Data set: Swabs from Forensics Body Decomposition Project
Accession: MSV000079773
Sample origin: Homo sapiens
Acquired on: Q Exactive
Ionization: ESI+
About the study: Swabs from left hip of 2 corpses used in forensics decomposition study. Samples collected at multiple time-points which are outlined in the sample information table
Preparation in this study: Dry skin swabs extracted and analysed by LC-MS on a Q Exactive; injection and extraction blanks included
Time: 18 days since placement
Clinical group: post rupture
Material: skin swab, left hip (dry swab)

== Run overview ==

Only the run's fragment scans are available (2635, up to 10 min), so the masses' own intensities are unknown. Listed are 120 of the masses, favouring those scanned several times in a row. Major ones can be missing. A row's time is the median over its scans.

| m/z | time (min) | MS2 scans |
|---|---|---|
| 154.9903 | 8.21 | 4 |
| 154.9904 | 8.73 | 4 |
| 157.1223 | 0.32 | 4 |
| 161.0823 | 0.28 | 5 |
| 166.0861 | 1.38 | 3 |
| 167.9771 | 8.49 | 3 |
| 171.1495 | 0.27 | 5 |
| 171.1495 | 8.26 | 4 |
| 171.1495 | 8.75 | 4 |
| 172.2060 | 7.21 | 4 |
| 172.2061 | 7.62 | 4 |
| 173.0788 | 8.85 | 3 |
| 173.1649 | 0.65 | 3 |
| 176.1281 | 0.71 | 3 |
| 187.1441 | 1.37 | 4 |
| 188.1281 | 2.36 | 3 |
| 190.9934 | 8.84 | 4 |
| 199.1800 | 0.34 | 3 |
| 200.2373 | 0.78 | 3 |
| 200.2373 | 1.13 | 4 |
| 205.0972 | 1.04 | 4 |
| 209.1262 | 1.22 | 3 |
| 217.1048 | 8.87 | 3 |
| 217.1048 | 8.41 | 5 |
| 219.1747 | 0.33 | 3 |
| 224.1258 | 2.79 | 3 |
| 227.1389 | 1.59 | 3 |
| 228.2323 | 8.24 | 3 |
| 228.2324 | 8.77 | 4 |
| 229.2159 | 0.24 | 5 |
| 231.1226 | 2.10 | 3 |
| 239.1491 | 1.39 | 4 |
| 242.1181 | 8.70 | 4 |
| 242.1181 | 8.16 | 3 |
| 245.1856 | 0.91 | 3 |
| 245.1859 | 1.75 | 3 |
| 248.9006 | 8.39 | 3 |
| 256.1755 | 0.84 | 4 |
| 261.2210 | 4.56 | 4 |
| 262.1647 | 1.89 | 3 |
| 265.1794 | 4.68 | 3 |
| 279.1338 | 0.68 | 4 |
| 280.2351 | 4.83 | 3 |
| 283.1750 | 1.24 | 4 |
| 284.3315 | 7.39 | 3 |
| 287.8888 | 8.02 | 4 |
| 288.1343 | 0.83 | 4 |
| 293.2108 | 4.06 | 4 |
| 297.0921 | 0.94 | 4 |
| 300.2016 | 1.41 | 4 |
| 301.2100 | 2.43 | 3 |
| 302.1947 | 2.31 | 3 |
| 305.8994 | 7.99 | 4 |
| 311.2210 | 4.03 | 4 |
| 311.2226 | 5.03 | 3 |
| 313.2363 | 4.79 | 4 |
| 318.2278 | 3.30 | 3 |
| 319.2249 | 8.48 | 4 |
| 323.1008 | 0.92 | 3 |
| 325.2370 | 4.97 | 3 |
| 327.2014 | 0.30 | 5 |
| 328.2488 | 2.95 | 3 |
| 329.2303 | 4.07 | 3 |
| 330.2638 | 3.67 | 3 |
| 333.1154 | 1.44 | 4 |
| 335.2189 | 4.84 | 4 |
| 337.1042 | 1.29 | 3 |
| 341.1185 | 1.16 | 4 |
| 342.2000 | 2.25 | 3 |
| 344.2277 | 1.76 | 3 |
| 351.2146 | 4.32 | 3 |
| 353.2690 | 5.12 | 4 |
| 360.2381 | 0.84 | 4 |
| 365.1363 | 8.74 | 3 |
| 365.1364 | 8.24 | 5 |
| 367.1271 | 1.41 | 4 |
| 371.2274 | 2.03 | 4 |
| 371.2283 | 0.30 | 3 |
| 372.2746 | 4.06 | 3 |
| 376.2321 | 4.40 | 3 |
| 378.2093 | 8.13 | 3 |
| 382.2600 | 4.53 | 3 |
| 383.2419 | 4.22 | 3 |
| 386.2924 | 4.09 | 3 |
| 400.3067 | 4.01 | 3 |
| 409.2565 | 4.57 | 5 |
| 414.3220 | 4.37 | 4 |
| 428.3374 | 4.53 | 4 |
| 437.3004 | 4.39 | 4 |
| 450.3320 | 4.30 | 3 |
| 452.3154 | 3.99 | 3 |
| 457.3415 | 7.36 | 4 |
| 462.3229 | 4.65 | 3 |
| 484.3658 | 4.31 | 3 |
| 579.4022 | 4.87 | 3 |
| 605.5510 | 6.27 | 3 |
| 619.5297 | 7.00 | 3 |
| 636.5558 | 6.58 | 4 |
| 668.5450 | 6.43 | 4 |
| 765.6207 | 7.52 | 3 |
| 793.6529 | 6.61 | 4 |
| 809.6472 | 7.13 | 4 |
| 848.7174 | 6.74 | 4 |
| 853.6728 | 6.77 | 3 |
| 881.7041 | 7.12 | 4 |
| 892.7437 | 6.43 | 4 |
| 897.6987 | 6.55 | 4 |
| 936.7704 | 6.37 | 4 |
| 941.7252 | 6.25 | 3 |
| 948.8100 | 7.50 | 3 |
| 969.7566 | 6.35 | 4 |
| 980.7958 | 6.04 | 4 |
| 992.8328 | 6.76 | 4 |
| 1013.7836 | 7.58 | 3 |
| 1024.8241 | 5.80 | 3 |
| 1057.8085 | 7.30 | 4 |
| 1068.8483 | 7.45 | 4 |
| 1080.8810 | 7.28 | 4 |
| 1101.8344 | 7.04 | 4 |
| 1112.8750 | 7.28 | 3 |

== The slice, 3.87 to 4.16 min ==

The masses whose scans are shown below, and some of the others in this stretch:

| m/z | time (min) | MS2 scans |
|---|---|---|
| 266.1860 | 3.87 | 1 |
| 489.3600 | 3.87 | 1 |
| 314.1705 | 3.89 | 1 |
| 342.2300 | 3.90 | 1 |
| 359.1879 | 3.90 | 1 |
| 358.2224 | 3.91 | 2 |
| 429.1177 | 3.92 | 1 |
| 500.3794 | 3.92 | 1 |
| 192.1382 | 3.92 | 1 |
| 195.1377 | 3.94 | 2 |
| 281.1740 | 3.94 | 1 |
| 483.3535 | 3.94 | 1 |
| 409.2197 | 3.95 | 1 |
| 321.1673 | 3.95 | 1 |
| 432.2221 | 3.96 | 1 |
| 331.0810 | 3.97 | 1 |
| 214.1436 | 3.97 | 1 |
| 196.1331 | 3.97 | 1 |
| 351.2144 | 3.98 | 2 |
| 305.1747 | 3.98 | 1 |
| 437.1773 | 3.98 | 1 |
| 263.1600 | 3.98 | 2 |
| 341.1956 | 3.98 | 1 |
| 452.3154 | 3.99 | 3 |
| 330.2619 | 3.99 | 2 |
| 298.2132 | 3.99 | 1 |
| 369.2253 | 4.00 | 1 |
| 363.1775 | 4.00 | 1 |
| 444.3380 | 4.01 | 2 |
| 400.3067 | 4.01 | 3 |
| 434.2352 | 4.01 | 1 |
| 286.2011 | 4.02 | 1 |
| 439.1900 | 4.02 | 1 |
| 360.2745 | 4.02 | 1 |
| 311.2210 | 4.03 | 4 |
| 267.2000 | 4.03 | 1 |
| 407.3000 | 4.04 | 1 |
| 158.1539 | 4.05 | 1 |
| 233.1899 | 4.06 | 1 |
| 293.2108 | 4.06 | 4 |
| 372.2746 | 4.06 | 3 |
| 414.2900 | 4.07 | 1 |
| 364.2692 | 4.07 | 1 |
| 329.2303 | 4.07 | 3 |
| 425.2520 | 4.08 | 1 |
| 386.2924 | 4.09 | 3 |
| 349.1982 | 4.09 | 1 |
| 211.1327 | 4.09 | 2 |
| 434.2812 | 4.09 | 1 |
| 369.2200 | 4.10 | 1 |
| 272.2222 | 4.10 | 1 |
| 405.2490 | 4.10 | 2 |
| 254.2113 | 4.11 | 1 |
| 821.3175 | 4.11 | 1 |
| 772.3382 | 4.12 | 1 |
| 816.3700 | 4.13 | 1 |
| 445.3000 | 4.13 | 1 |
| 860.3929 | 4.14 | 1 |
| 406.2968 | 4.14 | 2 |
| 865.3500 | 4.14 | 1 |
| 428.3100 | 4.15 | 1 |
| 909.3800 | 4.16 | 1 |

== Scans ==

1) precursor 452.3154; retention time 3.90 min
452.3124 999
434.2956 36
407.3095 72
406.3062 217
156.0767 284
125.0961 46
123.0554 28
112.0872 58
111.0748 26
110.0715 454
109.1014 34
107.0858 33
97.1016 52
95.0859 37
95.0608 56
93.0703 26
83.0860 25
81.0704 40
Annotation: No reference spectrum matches. Formula: undetermined. Low-mass fragments fit 156.0767 C6H10N3O2+, 125.0961 C8H13O+, 123.0554 C6H7N2O+, 112.0872 C5H10N3+, 110.0715 C5H8N3+, 109.1014 C8H13+, 107.0858 C8H11+, 97.1016 C7H13+, 95.0859 C7H11+, 95.0608 C5H7N2+, 93.0703 C7H9+, 83.0860 C6H11+, 81.0704 C6H9+. Commonly read as 110.0715 (histidine immonium), though other structures fit.

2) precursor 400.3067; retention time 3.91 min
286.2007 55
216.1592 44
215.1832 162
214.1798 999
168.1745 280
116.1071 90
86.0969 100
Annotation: Ion formula probably C22H42NO5+. A better scan would help confirm this. (p = 0.73).
Peak formulas, by exact mass:
  86.0969: C5H12N+
  116.1071: C6H14NO+
  168.1745: C11H22N+
  214.1798: C12H24NO2+
  216.1592: C11H22NO3+
  286.2007: C15H28NO4+

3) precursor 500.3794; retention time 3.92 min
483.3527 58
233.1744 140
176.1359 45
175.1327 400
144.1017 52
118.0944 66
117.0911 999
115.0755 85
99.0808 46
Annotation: Likely PPG (8), CC(O)COC(C)COC(C)COC(C)COC(C)COC(C)COC(C)COC(C)CO (C24H50O9, [M+NH4]+). (p = 0.75).
Candidates for C24H50O9 [M+NH4]+, with the chance of each:
  PPG (8), CC(O)COC(C)COC(C)COC(C)COC(C)COC(C)COC(C)COC(C)CO: 0.75
  OCCCOCCCOCCCOCCCOCCCOCCCOCCCOCCCO: 0.05
  CC(O)COC(C)COC(C)COC(C)COCC(C)OCC(C)OCC(C)OCC(C)O: 0.04
  none of these: 0.16
Peak formulas, by exact mass:
  99.0808: C6H11O+
  115.0755: C6H11O2+
  117.0911: C6H13O2+
  175.1327: C9H19O3+
  233.1744: C12H25O4+
  483.3527: C24H51O9+

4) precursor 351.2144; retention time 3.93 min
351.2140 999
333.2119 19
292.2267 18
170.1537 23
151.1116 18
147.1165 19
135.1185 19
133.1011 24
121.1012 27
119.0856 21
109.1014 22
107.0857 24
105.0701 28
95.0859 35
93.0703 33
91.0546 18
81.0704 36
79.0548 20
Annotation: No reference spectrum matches. Formula: undetermined. Low-mass fragments fit 147.1165 C11H15+, 133.1011 C10H13+, 119.0856 C9H11+, 109.1014 C8H13+, 107.0857 C8H11+, 105.0701 C8H9+, 95.0859 C7H11+, 93.0703 C7H9+, 91.0546 C7H7+, 81.0704 C6H9+, 79.0548 C6H7+. Commonly read as 91.0546 (benzyl or tropylium), though other structures fit.

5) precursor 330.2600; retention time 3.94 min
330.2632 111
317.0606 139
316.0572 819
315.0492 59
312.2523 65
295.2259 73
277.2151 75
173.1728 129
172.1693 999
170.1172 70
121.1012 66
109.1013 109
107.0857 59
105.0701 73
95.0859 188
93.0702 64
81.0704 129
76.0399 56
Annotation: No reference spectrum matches. Formula: undetermined. Low-mass fragments fit 109.1013 C8H13+, 107.0857 C8H11+, 105.0701 C8H9+, 95.0859 C7H11+, 93.0702 C7H9+, 81.0704 C6H9+, 76.0399 C2H6NO2+.

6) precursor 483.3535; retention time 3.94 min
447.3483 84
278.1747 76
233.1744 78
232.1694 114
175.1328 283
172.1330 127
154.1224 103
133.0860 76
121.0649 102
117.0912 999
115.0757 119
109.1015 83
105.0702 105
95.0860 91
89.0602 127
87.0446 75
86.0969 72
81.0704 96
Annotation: Elutes with scan 3, and together they fit one molecule, C24H50O9, as [M+NH4]+ there and [M+H]+ here. [M+H]+ of C24H50O9; best candidate, uncertain: PPG (8), CC(O)COC(C)COC(C)COC(C)COC(C)COC(C)COC(C)COC(C)CO. (p = 0.58).
Candidates for C24H50O9 [M+H]+, with the chance of each:
  PPG (8), CC(O)COC(C)COC(C)COC(C)COC(C)COC(C)COC(C)COC(C)CO: 0.58
  OCCCOCCCOCCCOCCCOCCCOCCCOCCCOCCCO: 0.03
  CC(O)COC(C)COC(C)COC(C)COCC(C)OCC(C)OCC(C)OCC(C)O: 0.03
  none of these: 0.36
Peak formulas, by exact mass:
  81.0704: C6H9+
  87.0446: C4H7O2+
  89.0602: C4H9O2+
  95.0860: C7H11+
  105.0702: C8H9+
  109.1015: C8H13+
  115.0757: C6H11O2+
  117.0912: C6H13O2+
  121.0649: C8H9O+
  133.0860: C6H13O3+
  175.1328: C9H19O3+
  233.1744: C12H25O4+

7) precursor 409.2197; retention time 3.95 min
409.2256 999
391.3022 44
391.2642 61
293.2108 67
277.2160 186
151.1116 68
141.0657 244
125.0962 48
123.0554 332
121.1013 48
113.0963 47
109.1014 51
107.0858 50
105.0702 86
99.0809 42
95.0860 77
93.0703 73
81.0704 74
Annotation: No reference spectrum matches. Formula: undetermined. Low-mass fragments fit 141.0657 C6H9N2O2+, 125.0962 C8H13O+, 123.0554 C6H7N2O+, 113.0963 C7H13O+, 109.1014 C8H13+, 107.0858 C8H11+, 105.0702 C8H9+, 99.0809 C6H11O+, 95.0860 C7H11+, 93.0703 C7H9+, 81.0704 C6H9+.

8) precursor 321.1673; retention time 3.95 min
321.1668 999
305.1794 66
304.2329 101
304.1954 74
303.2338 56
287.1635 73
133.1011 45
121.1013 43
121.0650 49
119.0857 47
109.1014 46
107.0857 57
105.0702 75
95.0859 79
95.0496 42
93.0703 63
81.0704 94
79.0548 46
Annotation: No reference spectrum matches. Formula: undetermined. Low-mass fragments fit 133.1011 C10H13+, 121.0650 C8H9O+, 119.0857 C9H11+, 109.1014 C8H13+, 107.0857 C8H11+, 105.0702 C8H9+, 95.0859 C7H11+, 95.0496 C6H7O+, 93.0703 C7H9+, 81.0704 C6H9+, 79.0548 C6H7+.

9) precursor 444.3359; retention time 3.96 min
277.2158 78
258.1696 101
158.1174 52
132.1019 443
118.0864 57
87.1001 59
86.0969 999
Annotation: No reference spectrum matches. Formula: undetermined. Low-mass fragments fit 118.0864 C5H12NO2+, 86.0969 C5H12N+. Commonly read as 86.0969 (leucine or isoleucine immonium), though other structures fit.

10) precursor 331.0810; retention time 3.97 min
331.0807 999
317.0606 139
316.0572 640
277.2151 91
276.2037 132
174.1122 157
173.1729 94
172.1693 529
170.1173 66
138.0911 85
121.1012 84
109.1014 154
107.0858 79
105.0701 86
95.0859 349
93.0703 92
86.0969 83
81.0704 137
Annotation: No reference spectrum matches. Formula: undetermined. Low-mass fragments fit 109.1014 C8H13+, 107.0858 C8H11+, 105.0701 C8H9+, 95.0859 C7H11+, 93.0703 C7H9+, 86.0969 C5H12N+, 81.0704 C6H9+.

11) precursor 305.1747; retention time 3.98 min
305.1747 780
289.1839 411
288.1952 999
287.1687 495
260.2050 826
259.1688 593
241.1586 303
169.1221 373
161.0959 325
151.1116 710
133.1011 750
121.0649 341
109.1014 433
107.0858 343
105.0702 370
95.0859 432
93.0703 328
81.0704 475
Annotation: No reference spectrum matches. Formula: undetermined. Losses from the precursor: CH2O2 + H2O to 241.1586. Low-mass fragments fit 133.1011 C10H13+, 121.0649 C8H9O+, 109.1014 C8H13+, 107.0858 C8H11+, 105.0702 C8H9+, 95.0859 C7H11+, 93.0703 C7H9+, 81.0704 C6H9+.

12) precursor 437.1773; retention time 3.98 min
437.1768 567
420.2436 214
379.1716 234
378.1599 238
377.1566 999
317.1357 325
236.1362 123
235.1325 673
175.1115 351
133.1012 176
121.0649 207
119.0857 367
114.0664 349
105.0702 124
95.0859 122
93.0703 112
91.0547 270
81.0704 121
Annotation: Ion C20H30NaO9+, likely [M+Na]+ of C20H30O9; structure open. A better scan would help confirm this. (p = 0.74).
Peak formulas, by exact mass:
  81.0704: C6H9+
  91.0547: C7H7+
  93.0703: C7H9+
  95.0859: C7H11+
  105.0702: C8H9+
  119.0857: C9H11+
  121.0649: C8H9O+
  133.1012: C10H13+
  175.1115: C12H15O+
  235.1325: C14H19O3+
  317.1357: C16H22NaO5+
  377.1566: C18H26NaO7+
  379.1716: C18H28NaO7+
  437.1768: C20H30NaO9+ precursor

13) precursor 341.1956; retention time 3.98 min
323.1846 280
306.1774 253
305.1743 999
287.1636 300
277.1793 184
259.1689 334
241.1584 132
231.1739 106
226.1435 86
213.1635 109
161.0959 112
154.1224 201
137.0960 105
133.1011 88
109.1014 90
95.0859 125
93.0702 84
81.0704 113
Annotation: Ion formula C18H29O6+; adduct and structure open. (p = 0.95).
Peak formulas, by exact mass:
  81.0704: C6H9+
  93.0702: C7H9+
  95.0859: C7H11+
  109.1014: C8H13+
  133.1011: C10H13+
  137.0960: C9H13O+
  161.0959: C11H13O+
  213.1635: C16H21+
  231.1739: C16H23O+
  241.1584: C17H21O+
  259.1689: C17H23O2+
  277.1793: C17H25O3+
  287.1636: C18H23O3+
  305.1743: C18H25O4+
  323.1846: C18H27O5+

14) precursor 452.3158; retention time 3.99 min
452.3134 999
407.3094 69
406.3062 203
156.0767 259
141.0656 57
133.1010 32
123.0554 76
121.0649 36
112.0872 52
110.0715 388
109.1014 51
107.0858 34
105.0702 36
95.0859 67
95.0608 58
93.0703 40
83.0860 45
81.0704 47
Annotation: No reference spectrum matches. Formula: undetermined. Low-mass fragments fit 156.0767 C6H10N3O2+, 141.0656 C6H9N2O2+, 133.1010 C10H13+, 123.0554 C6H7N2O+, 121.0649 C8H9O+, 112.0872 C5H10N3+, 110.0715 C5H8N3+, 109.1014 C8H13+, 107.0858 C8H11+, 105.0702 C8H9+, 95.0859 C7H11+, 95.0608 C5H7N2+, 93.0703 C7H9+, 83.0860 C6H11+, 81.0704 C6H9+. Commonly read as 110.0715 (histidine immonium), though other structures fit.

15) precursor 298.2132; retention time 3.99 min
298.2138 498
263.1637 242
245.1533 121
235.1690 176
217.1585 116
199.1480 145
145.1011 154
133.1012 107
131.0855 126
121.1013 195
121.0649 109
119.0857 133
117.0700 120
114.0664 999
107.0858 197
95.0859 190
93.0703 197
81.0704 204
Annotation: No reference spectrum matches. Formula: undetermined. Low-mass fragments fit 145.1011 C11H13+, 133.1012 C10H13+, 131.0855 C10H11+, 121.0649 C8H9O+, 119.0857 C9H11+, 117.0700 C9H9+, 114.0664 C4H8N3O+, 107.0858 C8H11+, 95.0859 C7H11+, 93.0703 C7H9+, 81.0704 C6H9+.

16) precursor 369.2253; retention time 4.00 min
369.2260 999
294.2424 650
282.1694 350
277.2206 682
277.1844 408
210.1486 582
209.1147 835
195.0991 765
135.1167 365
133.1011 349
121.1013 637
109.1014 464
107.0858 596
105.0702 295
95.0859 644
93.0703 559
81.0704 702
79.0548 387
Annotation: Ion formula probably C18H34NaO6+. This ion alone may not settle the call. (p = 0.65).
Peak formulas, by exact mass:
  79.0548: C6H7+
  81.0704: C6H9+
  93.0703: C7H9+
  95.0859: C7H11+
  105.0702: C8H9+
  107.0858: C8H11+
  109.1014: C8H13+
  133.1011: C10H13+
  135.1167: C10H15+
  195.0991: C9H16NaO3+
  209.1147: C10H18NaO3+
  369.2260: C18H34NaO6+ precursor

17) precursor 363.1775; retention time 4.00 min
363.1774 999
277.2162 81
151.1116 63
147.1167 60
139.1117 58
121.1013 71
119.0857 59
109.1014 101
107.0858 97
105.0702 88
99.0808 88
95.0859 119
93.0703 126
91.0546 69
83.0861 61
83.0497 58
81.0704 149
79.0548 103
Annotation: Ion formula probably C18H28NaO6+. (p = 0.59).
Peak formulas, by exact mass:
  79.0548: C6H7+
  81.0704: C6H9+
  83.0497: C5H7O+
  83.0861: C6H11+
  91.0546: C7H7+
  93.0703: C7H9+
  95.0859: C7H11+
  99.0808: C6H11O+
  105.0702: C8H9+
  107.0858: C8H11+
  109.1014: C8H13+
  119.0857: C9H11+
  139.1117: C9H15O+
  147.1167: C11H15+
  151.1116: C10H15O+
  363.1774: C18H28NaO6+ precursor

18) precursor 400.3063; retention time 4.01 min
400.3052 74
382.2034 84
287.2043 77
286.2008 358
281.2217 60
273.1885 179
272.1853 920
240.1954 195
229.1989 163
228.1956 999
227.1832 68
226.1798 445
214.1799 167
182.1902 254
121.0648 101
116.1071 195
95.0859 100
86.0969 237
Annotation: Ion formula probably C22H42NO5+. (p = 0.86).
Peak formulas, by exact mass:
  86.0969: C5H12N+
  95.0859: C7H11+
  116.1071: C6H14NO+
  121.0648: C8H9O+
  182.1902: C12H24N+
  214.1799: C12H24NO2+
  226.1798: C13H24NO2+
  228.1956: C13H26NO2+
  240.1954: C14H26NO2+
  272.1853: C14H26NO4+
  286.2008: C15H28NO4+
  400.3052: C22H42NO5+ precursor

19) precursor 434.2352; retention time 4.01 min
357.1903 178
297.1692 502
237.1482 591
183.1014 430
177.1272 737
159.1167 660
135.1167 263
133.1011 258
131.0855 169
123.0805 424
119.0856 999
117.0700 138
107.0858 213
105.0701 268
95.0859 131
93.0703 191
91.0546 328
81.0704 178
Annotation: Ion C20H36NO9+, likely [M+NH4]+ of C20H32O9; structure open. (p = 0.99).
Peak formulas, by exact mass:
  81.0704: C6H9+
  91.0546: C7H7+
  93.0703: C7H9+
  95.0859: C7H11+
  105.0701: C8H9+
  107.0858: C8H11+
  117.0700: C9H9+
  119.0856: C9H11+
  123.0805: C8H11O+
  131.0855: C10H11+
  133.1011: C10H13+
  135.1167: C10H15+
  159.1167: C12H15+
  177.1272: C12H17O+
  183.1014: C10H15O3+
  237.1482: C14H21O3+
  297.1692: C16H25O5+
  357.1903: C18H29O7+

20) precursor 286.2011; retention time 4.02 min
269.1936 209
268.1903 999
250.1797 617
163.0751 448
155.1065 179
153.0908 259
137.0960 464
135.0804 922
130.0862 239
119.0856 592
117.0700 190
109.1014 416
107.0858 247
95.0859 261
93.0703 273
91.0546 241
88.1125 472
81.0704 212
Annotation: Ion formula C15H28NO4+; adduct and structure open. (p = 1.00).
Peak formulas, by exact mass:
  81.0704: C6H9+
  88.1125: C5H14N+
  91.0546: C7H7+
  93.0703: C7H9+
  95.0859: C7H11+
  107.0858: C8H11+
  109.1014: C8H13+
  117.0700: C9H9+
  119.0856: C9H11+
  130.0862: C6H12NO2+
  135.0804: C9H11O+
  137.0960: C9H13O+
  153.0908: C9H13O2+
  155.1065: C9H15O2+
  250.1797: C15H24NO2+
  268.1903: C15H26NO3+

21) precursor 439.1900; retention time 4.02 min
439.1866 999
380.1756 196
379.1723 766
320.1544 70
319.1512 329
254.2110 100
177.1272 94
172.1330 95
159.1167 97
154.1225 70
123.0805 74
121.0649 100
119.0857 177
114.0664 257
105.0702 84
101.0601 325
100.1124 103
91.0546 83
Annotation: Appears at about the same time as scan 19, and the two masses fit one molecule, C20H32O9, as [M+NH4]+ there and [M+Na]+ here. Without that clue: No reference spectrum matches. Formula: undetermined. Low-mass fragments fit 159.1167 C12H15+, 123.0805 C8H11O+, 121.0649 C8H9O+, 119.0857 C9H11+, 114.0664 C4H8N3O+, 105.0702 C8H9+, 101.0601 C5H9O2+, 100.1124 C6H14N+, 91.0546 C7H7+.

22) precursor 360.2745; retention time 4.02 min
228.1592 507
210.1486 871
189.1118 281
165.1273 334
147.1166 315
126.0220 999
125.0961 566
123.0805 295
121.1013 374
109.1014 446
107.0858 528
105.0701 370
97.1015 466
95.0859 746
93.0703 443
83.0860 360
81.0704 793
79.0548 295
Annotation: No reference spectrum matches. Formula: undetermined. Low-mass fragments fit 147.1166 C11H15+, 125.0961 C8H13O+, 123.0805 C8H11O+, 109.1014 C8H13+, 107.0858 C8H11+, 105.0701 C8H9+, 97.1015 C7H13+, 95.0859 C7H11+, 93.0703 C7H9+, 83.0860 C6H11+, 81.0704 C6H9+, 79.0548 C6H7+.

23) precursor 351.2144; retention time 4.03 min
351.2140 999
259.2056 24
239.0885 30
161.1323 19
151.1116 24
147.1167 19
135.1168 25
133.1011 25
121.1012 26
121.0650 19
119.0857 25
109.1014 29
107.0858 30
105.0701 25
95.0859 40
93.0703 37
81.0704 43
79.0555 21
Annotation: Ion formula probably C18H32NaO5+. (p = 0.58).
Peak formulas, by exact mass:
  81.0704: C6H9+
  93.0703: C7H9+
  95.0859: C7H11+
  105.0701: C8H9+
  107.0858: C8H11+
  109.1014: C8H13+
  119.0857: C9H11+
  121.0650: C8H9O+
  133.1011: C10H13+
  135.1168: C10H15+
  147.1167: C11H15+
  151.1116: C10H15O+
  161.1323: C12H17+
  239.0885: C10H16NaO5+
  259.2056: C18H27O+
  351.2140: C18H32NaO5+ precursor

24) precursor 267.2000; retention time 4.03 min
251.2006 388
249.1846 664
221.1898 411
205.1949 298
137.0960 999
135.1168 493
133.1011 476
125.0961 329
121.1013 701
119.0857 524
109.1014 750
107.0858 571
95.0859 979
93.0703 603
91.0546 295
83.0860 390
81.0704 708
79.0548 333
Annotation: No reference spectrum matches. Formula: undetermined.

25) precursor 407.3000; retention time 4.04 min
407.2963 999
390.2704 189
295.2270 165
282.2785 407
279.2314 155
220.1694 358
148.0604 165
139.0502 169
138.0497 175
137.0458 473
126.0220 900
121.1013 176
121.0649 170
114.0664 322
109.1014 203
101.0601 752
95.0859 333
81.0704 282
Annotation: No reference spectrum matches. Formula: undetermined. Low-mass fragments fit 139.0502 C6H7N2O2+, 121.0649 C8H9O+, 114.0664 C4H8N3O+, 109.1014 C8H13+, 101.0601 C5H9O2+, 95.0859 C7H11+, 81.0704 C6H9+.

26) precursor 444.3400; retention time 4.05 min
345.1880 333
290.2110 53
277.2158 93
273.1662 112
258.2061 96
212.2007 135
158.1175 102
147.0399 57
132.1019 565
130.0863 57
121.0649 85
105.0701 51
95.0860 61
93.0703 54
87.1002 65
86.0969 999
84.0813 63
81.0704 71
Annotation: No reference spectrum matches. Formula: undetermined. Low-mass fragments fit 130.0863 C6H12NO2+, 121.0649 C8H9O+, 105.0701 C8H9+, 95.0860 C7H11+, 93.0703 C7H9+, 86.0969 C5H12N+, 84.0813 C5H10N+, 81.0704 C6H9+. Commonly read as 86.0969 (leucine or isoleucine immonium), though other structures fit.

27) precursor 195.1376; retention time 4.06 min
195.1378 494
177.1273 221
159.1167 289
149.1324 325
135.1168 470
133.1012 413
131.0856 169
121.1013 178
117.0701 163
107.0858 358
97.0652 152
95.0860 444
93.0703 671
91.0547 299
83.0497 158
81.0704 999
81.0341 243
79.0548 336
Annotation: Ion formula C12H19O2+; adduct and structure open. (p = 1.00).
Peak formulas, by exact mass:
  79.0548: C6H7+
  81.0341: C5H5O+
  81.0704: C6H9+
  83.0497: C5H7O+
  91.0547: C7H7+
  93.0703: C7H9+
  95.0860: C7H11+
  97.0652: C6H9O+
  107.0858: C8H11+
  117.0701: C9H9+
  131.0856: C10H11+
  133.1012: C10H13+
  135.1168: C10H15+
  149.1324: C11H17+
  159.1167: C12H15+
  177.1273: C12H17O+
  195.1378: C12H19O2+ precursor

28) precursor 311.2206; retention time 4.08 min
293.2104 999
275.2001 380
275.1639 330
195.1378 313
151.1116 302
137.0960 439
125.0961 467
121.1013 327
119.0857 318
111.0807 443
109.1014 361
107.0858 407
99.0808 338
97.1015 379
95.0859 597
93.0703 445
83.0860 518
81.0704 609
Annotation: Ion formula C18H31O4+; adduct and structure open. (p = 1.00).
Peak formulas, by exact mass:
  81.0704: C6H9+
  83.0860: C6H11+
  93.0703: C7H9+
  95.0859: C7H11+
  97.1015: C7H13+
  99.0808: C6H11O+
  107.0858: C8H11+
  109.1014: C8H13+
  111.0807: C7H11O+
  119.0857: C9H11+
  125.0961: C8H13O+
  137.0960: C9H13O+
  151.1116: C10H15O+
  195.1378: C12H19O2+
  275.2001: C18H27O2+
  293.2104: C18H29O3+

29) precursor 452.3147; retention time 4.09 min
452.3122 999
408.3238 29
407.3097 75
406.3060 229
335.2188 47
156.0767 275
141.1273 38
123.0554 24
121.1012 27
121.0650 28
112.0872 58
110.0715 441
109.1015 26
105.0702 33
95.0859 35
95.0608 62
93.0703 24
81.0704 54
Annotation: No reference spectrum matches. Formula: undetermined. Low-mass fragments fit 156.0767 C6H10N3O2+, 123.0554 C6H7N2O+, 121.0650 C8H9O+, 112.0872 C5H10N3+, 110.0715 C5H8N3+, 109.1015 C8H13+, 105.0702 C8H9+, 95.0859 C7H11+, 95.0608 C5H7N2+, 93.0703 C7H9+, 81.0704 C6H9+. Commonly read as 110.0715 (histidine immonium), though other structures fit.

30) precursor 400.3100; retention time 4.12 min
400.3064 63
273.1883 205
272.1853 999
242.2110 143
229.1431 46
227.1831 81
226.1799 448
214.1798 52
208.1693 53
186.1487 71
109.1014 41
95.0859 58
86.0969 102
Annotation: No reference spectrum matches. Formula: undetermined. Low-mass fragments fit 95.0859 C7H11+, 86.0969 C5H12N+.

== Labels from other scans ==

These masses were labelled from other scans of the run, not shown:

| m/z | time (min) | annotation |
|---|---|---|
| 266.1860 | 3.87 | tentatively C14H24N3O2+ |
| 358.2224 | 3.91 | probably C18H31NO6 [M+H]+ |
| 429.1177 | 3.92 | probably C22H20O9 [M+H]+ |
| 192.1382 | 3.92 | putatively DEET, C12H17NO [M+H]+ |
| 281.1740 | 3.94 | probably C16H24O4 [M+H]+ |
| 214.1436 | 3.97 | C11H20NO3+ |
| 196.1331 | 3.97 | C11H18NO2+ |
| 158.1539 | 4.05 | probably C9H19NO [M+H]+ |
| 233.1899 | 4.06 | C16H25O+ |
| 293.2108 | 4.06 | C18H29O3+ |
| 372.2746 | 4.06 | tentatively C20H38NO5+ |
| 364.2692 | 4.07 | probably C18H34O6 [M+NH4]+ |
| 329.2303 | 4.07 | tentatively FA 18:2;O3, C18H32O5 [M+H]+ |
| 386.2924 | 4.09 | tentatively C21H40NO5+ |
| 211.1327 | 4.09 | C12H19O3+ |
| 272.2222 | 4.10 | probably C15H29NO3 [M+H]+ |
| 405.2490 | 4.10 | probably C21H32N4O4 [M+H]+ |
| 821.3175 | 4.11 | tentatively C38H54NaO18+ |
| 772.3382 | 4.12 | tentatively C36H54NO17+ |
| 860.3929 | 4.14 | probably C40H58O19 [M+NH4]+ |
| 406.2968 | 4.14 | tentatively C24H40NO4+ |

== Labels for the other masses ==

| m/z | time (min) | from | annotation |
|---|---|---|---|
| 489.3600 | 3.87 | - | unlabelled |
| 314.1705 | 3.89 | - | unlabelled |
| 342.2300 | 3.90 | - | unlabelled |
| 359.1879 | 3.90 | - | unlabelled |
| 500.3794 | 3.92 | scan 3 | likely PPG (8), C24H50O9 [M+NH4]+, usually a lab contaminant |
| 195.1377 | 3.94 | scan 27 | C12H19O2+ |
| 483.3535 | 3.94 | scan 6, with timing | probably [M+H]+ of the molecule that gives 500.3794 (likely PPG (8)), usually a lab contaminant |
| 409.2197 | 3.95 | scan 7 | unlabelled |
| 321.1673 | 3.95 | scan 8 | unlabelled |
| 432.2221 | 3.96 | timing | probably [M+NH4]+ of the molecule that gives 437.1773 (C20H30O9) |
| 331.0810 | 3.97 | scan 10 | unlabelled |
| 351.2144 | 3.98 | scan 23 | tentatively C18H32NaO5+ |
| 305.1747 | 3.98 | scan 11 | unlabelled |
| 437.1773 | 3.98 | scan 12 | probably C20H30O9 [M+Na]+ |
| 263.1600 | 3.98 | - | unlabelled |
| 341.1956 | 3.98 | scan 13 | C18H29O6+ |
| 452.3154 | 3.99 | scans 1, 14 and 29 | unlabelled |
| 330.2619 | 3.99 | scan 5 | unlabelled |
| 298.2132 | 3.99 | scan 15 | unlabelled |
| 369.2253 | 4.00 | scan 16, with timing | probably [M+Na]+ of the molecule that gives 364.2692 (C18H34O6) |
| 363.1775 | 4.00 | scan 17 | tentatively C18H28NaO6+ |
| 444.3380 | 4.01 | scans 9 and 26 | unlabelled |
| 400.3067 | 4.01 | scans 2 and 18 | tentatively C22H42NO5+ |
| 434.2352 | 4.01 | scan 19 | probably C20H32O9 [M+NH4]+ |
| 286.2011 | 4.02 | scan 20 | C15H28NO4+ |
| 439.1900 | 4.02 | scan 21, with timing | probably [M+Na]+ of the molecule that gives 434.2352 (C20H32O9) |
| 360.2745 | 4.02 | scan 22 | unlabelled |
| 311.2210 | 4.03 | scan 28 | C18H31O4+ |
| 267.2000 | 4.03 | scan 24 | unlabelled |
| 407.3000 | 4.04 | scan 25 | unlabelled |
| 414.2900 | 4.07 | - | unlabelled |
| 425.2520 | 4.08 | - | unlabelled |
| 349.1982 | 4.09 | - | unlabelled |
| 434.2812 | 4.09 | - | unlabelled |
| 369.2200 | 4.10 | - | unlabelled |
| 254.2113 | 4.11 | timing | probably [M+H-H2O]+ of the molecule that gives 272.2222 (C15H29NO3) |
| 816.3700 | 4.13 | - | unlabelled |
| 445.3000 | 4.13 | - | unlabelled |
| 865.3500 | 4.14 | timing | probably [M+Na]+ of the molecule that gives 860.3929 (C40H58O19) |
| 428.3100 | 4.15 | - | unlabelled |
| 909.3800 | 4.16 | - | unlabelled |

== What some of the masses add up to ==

- At 3.92 min, 2 masses probably come from one molecule, likely PPG (8) (C24H50O9), usually a lab contaminant: 500.3794 [M+NH4]+ and 483.3535 [M+H]+.
- At 3.98 min, 2 masses probably come from one molecule, C20H30O9: 437.1773 [M+Na]+ and 432.2221 [M+NH4]+.
- At 4.01 min, 2 masses probably come from one molecule, C20H32O9: 434.2352 [M+NH4]+ and 439.1900 [M+Na]+.
- At 4.07 min, 2 masses probably come from one molecule, C18H34O6: 364.2692 [M+NH4]+ and 369.2253 [M+Na]+.
- At 4.10 min, 2 masses probably come from one molecule, C15H29NO3: 272.2222 [M+H]+ and 254.2113 [M+H-H2O]+.
- At 4.14 min, 2 masses probably come from one molecule, C40H58O19: 860.3929 [M+NH4]+ and 865.3500 [M+Na]+.